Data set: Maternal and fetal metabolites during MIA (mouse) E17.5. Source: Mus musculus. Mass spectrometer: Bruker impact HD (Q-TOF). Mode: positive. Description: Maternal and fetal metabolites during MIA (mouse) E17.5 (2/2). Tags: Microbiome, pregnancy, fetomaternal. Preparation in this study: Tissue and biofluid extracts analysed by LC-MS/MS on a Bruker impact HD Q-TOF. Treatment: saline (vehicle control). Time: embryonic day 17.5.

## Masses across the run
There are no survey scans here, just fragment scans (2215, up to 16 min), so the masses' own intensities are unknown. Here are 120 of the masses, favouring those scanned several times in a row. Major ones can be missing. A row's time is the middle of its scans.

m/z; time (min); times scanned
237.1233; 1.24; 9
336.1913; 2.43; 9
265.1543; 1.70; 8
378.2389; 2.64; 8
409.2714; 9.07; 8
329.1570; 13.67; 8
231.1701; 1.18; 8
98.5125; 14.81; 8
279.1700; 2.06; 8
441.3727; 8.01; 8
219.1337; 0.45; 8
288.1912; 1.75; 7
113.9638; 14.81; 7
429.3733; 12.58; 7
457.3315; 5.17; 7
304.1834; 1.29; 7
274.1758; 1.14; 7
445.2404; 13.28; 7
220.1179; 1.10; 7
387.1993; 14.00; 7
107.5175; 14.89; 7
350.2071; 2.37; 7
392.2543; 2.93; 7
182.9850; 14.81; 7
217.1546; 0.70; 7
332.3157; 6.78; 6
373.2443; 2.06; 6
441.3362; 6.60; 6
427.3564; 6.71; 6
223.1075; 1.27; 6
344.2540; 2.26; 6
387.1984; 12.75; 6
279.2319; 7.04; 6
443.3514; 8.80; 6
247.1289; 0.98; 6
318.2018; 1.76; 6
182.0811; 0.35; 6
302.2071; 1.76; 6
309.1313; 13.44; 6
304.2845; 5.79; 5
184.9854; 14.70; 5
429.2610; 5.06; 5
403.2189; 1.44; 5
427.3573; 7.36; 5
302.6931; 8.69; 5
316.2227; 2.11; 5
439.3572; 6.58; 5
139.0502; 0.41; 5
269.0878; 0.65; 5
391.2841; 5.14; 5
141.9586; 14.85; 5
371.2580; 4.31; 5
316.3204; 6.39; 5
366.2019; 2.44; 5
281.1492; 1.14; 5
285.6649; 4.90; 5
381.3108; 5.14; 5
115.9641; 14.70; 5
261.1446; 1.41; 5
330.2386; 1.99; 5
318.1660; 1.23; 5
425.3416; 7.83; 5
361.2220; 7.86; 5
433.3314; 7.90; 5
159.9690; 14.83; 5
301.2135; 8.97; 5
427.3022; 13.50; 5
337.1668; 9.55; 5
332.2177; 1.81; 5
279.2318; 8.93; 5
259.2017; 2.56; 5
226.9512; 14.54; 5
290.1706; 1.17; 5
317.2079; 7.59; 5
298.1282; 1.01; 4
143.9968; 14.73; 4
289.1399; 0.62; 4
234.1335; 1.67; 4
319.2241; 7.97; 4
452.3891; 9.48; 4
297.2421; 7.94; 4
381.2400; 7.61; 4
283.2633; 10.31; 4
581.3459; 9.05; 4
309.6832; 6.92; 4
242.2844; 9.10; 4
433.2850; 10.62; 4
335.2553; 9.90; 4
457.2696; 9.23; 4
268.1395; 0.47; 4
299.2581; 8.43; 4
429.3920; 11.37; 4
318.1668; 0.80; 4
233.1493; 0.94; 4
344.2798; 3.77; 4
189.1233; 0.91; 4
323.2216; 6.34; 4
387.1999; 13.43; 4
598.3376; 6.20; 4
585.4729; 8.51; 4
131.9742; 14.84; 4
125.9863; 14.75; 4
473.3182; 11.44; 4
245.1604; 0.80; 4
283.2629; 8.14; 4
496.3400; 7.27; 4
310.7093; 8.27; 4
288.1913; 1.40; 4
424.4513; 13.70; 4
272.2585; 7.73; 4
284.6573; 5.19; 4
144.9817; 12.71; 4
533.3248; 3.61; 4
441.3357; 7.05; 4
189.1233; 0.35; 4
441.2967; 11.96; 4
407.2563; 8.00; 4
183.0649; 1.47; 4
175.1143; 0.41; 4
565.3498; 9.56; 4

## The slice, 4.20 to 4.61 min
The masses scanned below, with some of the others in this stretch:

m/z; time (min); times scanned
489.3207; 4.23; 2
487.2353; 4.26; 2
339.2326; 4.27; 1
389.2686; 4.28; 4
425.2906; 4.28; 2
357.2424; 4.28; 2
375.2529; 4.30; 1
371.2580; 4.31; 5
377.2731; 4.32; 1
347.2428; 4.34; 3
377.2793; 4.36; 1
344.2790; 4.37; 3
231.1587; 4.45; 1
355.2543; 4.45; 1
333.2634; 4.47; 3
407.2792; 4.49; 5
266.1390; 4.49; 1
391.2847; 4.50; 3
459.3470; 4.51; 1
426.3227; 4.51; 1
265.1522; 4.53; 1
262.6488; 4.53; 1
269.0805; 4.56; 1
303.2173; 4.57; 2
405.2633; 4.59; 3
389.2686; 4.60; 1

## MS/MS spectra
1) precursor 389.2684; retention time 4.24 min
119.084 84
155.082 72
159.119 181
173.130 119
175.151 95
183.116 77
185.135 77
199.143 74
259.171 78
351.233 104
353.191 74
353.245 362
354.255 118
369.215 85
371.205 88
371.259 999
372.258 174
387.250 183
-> Composition C24H37O4+; not identified further. Possibly formed in the source.

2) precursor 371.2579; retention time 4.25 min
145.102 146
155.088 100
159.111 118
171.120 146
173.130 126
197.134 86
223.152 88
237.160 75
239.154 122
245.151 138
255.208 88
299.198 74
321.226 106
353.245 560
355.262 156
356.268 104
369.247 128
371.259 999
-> Composition C24H35O3+; not identified further. Possibly formed in the source.

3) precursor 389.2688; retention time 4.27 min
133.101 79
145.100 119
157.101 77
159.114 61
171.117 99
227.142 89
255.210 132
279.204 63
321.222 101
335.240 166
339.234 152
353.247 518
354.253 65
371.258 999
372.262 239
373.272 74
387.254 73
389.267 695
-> Composition C24H37O4+; not identified further. Possibly formed in the source. Estimated probability 1.00.
Peak assignments: 389.267 precursor; 371.258 C24H35O3+ loss of H2O; 353.247 C24H33O2+ loss of 2 H2O; 321.222 C23H29O+; 255.210 C19H27+ loss of C5H10O4; 171.117 C13H15+; 157.101 C12H13+; 145.100 C11H13+; 133.101 C10H13+

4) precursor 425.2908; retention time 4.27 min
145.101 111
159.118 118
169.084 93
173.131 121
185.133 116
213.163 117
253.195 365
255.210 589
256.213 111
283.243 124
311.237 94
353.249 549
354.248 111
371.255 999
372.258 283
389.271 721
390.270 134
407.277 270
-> Composition C24H41O6+; not identified further. This scan alone may not settle the call.

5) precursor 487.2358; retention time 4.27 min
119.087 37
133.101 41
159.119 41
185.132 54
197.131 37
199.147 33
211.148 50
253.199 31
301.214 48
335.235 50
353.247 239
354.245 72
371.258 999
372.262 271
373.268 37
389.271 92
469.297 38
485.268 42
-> Ion formula probably C24H39O8S+.

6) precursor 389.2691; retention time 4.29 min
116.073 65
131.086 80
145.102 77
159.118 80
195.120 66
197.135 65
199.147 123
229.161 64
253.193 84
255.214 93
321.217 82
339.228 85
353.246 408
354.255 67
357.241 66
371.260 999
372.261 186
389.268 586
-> Composition C24H37O4+; not identified further. Possibly formed in the source.

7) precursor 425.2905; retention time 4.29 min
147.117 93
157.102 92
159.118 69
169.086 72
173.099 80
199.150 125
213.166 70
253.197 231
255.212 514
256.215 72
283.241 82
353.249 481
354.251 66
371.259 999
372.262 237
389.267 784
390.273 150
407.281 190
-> C24H41O6+; most likely C24H40O6 as [M+H]+. No structure assigned. Estimated probability 0.87. Class: Steroids and steroid derivatives.
Peak assignments: 389.267 C24H37O4+ loss of 2 H2O; 371.259 C24H35O3+ loss of 3 H2O; 353.249 C24H33O2+; 283.241 C21H31+; 169.086 C9H13O3+; 157.102 C12H13+; 147.117 C11H15+

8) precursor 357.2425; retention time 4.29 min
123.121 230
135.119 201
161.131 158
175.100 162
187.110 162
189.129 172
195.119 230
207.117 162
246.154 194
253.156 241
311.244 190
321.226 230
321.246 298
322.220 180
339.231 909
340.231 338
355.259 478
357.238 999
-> Losses from the precursor: H2O to 339.231.

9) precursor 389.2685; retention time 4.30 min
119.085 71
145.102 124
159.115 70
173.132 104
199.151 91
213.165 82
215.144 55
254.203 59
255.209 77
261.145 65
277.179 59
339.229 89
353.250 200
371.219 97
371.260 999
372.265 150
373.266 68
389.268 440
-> Comes out with scan 7, and together they fit one molecule, C24H40O6, as [M+H]+ there and [M+H-2H2O]+ here. That would make the ion C24H37O4+.

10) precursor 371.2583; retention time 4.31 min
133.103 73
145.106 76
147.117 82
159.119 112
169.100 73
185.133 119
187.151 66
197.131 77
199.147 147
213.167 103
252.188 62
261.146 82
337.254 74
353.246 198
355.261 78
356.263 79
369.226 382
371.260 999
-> Composition C24H35O3+; not identified further. Possibly formed in the source.

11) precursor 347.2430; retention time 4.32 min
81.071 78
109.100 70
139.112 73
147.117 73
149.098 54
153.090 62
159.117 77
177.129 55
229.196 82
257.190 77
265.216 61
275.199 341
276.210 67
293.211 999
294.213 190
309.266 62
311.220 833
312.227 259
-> C18H35O6+; most likely C18H34O6 as [M+H]+. No structure assigned. Estimated probability 0.96. Class: Fatty Acyls.
Ranked candidates for C18H34O6 [M+H]+: Phloionic acid, O=C(O)CCCCCCCC(O)C(O)CCCCCCCC(=O)O: 46%; 13-(2,3-dihydroxycyclopentyl)-6,7-dihydroxytridecanoic acid, O=C(O)CCCCC(O)C(O)CCCCCCC1CCC(O)C1O: 3%; not listed: 51%
Peak assignments: 311.220 C18H31O4+ loss of 2 H2O; 293.211 C18H29O3+ loss of 3 H2O; 275.199 C18H27O2+; 265.216 C17H29O2+; 257.190 C18H25O+; 229.196 C17H25+; 159.117 C12H15+; 147.117 C11H15+; 139.112 C9H15O+; 109.100 C8H13+

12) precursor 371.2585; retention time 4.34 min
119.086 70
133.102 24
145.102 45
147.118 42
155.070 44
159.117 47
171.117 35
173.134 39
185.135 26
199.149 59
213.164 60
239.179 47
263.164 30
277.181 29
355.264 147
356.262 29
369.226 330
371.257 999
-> Composition C24H35O3+; not identified further. Possibly formed in the source.

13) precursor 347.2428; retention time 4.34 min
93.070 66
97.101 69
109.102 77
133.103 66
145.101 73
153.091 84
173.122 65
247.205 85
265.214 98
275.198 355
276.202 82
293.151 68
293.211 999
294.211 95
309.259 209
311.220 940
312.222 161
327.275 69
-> C18H35O6+; most likely C18H34O6 as [M+H]+. No structure assigned. This scan alone may not settle the call. Estimated probability 0.78.
Ranked candidates for C18H34O6 [M+H]+: Phloionic acid, O=C(O)CCCCCCCC(O)C(O)CCCCCCCC(=O)O: 31%; CCCCCC(O)C(O)C1OC1C(O)CCCCCCCC(=O)O: 4%; not listed: 65%
Peak assignments: 311.220 C18H31O4+ loss of 2 H2O; 293.211 C18H29O3+ loss of 3 H2O; 247.205 C17H27O+; 153.091 C9H13O2+; 145.101 C11H13+; 97.101 C7H13+; 93.070 C7H9+

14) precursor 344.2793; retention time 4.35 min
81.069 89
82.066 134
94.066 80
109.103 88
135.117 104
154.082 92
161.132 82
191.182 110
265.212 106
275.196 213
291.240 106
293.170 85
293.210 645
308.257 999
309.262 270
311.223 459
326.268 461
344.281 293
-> Composition C19H38NO4+; not identified further. Estimated probability 0.98.
Peak assignments: 344.281 precursor; 326.268 C19H36NO3+ loss of H2O; 308.257 C19H34NO2+ loss of 2 H2O; 161.132 C12H17+; 135.117 C10H15+; 94.066 C6H8N+; 82.066 C5H8N+

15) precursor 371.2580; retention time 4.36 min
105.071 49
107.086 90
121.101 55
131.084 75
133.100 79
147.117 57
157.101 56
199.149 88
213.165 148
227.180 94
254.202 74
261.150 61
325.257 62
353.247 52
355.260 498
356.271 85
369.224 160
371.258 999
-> Composition C24H35O3+; not identified further. This scan alone may not settle the call.

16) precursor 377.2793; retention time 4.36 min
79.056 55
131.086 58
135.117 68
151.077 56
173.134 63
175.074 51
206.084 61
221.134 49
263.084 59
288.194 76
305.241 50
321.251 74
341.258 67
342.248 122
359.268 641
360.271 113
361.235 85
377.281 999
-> Composition C22H37N2O3+; not identified further. Estimated probability 0.94.
Peak assignments: 377.281 precursor; 359.268 C22H35N2O2+ loss of H2O; 341.258 C22H33N2O+ loss of 2 H2O; 135.117 C10H15+; 131.086 C10H11+

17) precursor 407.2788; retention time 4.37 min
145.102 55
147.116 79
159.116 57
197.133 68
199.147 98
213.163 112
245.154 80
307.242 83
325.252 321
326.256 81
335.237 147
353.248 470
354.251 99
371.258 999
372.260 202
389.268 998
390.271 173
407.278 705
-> Tentative: 3-alpha-7-beta-12-keto (C24H38O5, [M+H]+), CC(CCC(=O)O)C1CCC2C3C(O)CC4CC(O)CCC4(C)C3CC(=O)C12C, or a close isomer.
Peak assignments: 407.278 precursor; 389.268 C24H37O4+ loss of H2O; 371.258 C24H35O3+ loss of 2 H2O; 353.248 C24H33O2+ loss of 3 H2O; 335.237 C24H31O+; 325.252 C23H33O+; 307.242 C23H31+; 245.154 C16H21O2+ loss of C8H18O3; 213.163 C16H21+ loss of C8H18O5; 199.147 C15H19+; 197.133 C15H17+; 159.116 C12H15+; 147.116 C11H15+; 145.102 C11H13+

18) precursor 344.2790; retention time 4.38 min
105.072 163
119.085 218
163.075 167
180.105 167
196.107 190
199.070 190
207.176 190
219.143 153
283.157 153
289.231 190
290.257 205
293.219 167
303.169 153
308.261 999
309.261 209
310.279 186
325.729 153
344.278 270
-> Ion formula probably C19H38NO4+. Much of the strong signal is not assigned to this ion.

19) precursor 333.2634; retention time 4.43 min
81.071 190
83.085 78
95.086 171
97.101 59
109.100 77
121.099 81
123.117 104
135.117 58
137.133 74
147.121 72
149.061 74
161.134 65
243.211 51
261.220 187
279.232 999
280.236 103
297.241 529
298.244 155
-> C18H37O5+; most likely C18H36O5 as [M+H]+. No structure assigned. Estimated probability 0.97.
Peak assignments: 297.241 C18H33O3+ loss of 2 H2O; 279.232 C18H31O2+ loss of 3 H2O; 261.220 C18H29O+; 243.211 C18H27+; 137.133 C10H17+; 135.117 C10H15+; 123.117 C9H15+; 97.101 C7H13+; 95.086 C7H11+; 83.085 C6H11+; 81.071 C6H9+

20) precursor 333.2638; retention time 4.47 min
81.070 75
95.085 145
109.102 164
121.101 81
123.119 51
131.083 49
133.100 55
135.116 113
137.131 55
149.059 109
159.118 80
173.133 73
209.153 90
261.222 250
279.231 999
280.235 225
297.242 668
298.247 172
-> C18H37O5+; most likely C18H36O5 as [M+H]+. No structure assigned. Estimated probability 0.96. Class: Fatty Acyls.
Peak assignments: 297.242 C18H33O3+ loss of 2 H2O; 279.231 C18H31O2+ loss of 3 H2O; 261.222 C18H29O+; 135.116 C10H15+; 133.100 C10H13+; 121.101 C9H13+; 95.085 C7H11+; 81.070 C6H9+

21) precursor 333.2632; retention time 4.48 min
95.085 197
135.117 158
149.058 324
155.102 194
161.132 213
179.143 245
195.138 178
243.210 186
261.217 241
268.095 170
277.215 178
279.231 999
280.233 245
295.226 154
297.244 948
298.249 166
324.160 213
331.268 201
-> Losses from the precursor: 3 H2O to 279.231. Low-mass fragments fit 135.117 C10H15+, 95.085 C7H11+.

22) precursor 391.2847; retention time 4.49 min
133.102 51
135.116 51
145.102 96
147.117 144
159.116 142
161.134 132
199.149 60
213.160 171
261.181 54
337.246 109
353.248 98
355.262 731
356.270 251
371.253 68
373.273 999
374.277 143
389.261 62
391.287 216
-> Ion formula probably C24H39O4+. This scan alone may not settle the call. Estimated probability 0.79.
Peak assignments: 391.287 precursor; 373.273 C24H37O3+ loss of H2O; 356.270 C24H36O2+•; 355.262 C24H35O2+ loss of 2 H2O; 159.116 C12H15+; 147.117 C11H15+; 133.102 C10H13+

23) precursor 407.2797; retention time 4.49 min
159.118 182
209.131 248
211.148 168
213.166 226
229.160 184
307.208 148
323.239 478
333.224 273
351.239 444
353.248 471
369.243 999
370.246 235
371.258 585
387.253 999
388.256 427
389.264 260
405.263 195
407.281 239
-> Composition C24H39O5+; not identified further. This scan alone may not settle the call.

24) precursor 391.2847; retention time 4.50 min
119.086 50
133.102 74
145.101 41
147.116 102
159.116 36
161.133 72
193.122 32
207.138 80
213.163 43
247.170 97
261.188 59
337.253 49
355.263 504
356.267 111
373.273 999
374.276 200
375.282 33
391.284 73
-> C24H40O5, [M+H-H2O]+: cholic acid or an isomer (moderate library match). CC(CCC(=O)O)C1CCC2C3C(O)CC4CC(O)CCC4(C)C3CC(O)C12C.
Peak assignments: 391.284 precursor; 373.273 C24H37O3+ loss of H2O; 355.263 C24H35O2+ loss of 2 H2O; 337.253 C24H33O+ loss of 3 H2O; 247.170 C16H23O2+ loss of C8H16O2; 213.163 C16H21+ loss of C8H18O4; 207.138 C13H19O2+ loss of C11H20O2; 193.122 C12H17O2+ loss of C12H22O2; 161.133 C12H17+; 159.116 C12H15+; 147.116 C11H15+; 145.101 C11H13+; 133.102 C10H13+

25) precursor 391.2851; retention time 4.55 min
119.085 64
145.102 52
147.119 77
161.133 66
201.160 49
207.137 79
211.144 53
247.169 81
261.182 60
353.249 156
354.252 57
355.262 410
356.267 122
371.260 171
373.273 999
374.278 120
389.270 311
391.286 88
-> Composition C24H39O4+; not identified further. Estimated probability 1.00. Class: Steroids and steroid derivatives.
Ranked candidates: 3beta-Hydroxy-11-oxo-5beta-cholan-24-oic Acid, CC(CCC(=O)O)C1CCC2C3CCC4CC(O)CCC4(C)C3C(=O)CC12C as [M+H]+: 6%; cholic acid, CC(CCC(=O)O)C1CCC2C3C(O)CC4CC(O)CCC4(C)C3CC(O)C12C as [M+H-H2O]+: 4%; 3a,7k-chenodeoxy-cholic-acid, CC(CCC(=O)O)C1CCC2C3C(=O)CC4CC(O)CCC4(C)C3CCC12C as [M+H]+: 4%; not listed: 86%
Peak assignments: 391.286 precursor; 373.273 C24H37O3+ loss of H2O; 355.262 C24H35O2+ loss of 2 H2O; 247.169 C16H23O2+ loss of C8H16O2; 207.137 C13H19O2+ loss of C11H20O2; 161.133 C12H17+; 145.102 C11H13+; 119.085 C9H11+

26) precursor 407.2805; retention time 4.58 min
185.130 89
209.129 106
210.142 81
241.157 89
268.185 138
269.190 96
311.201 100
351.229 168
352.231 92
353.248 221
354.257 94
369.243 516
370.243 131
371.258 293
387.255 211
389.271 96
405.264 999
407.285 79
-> Composition C24H39O5+; not identified further. This scan alone may not settle the call.

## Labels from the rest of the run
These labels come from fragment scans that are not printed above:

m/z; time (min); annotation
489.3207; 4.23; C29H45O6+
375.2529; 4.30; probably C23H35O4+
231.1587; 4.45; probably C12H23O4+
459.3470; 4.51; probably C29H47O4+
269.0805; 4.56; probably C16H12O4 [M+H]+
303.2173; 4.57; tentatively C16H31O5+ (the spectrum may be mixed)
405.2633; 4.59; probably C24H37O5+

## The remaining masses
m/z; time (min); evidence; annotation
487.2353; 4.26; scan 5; tentatively C24H39O8S+
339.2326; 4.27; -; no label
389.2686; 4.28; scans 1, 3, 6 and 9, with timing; probably [M+H-2H2O]+ of the molecule that gives 425.2906 (C24H40O6)
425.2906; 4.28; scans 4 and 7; probably C24H40O6 [M+H]+
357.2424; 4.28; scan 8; no label
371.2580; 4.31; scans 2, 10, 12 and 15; probably C24H35O3+
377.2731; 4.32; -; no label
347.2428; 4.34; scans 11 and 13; probably C18H34O6 [M+H]+
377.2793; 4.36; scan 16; C22H37N2O3+
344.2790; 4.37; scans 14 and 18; C19H38NO4+
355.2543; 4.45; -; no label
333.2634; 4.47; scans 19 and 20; probably C18H36O5 [M+H]+
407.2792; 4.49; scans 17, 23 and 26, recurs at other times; tentatively 3-alpha-7-beta-12-keto or an isomer, C24H38O5 [M+H]+ (perhaps background, or a peak's tail)
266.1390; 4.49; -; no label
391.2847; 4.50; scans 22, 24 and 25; tentatively cholic acid or an isomer, C24H40O5 [M+H-H2O]+
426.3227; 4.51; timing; probably [M+NH4]+ of the molecule that gives 391.2847 (tentatively cholic acid or an isomer)
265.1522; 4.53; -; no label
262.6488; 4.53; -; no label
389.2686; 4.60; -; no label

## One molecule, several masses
- At 4.28 min, 2 masses probably come from one molecule, C24H40O6: 425.2906 [M+H]+ and 389.2686 [M+H-2H2O]+.
- At 4.50 min, 2 masses probably come from one molecule, tentatively cholic acid or an isomer (C24H40O5): 391.2847 [M+H-H2O]+ and 426.3227 [M+NH4]+.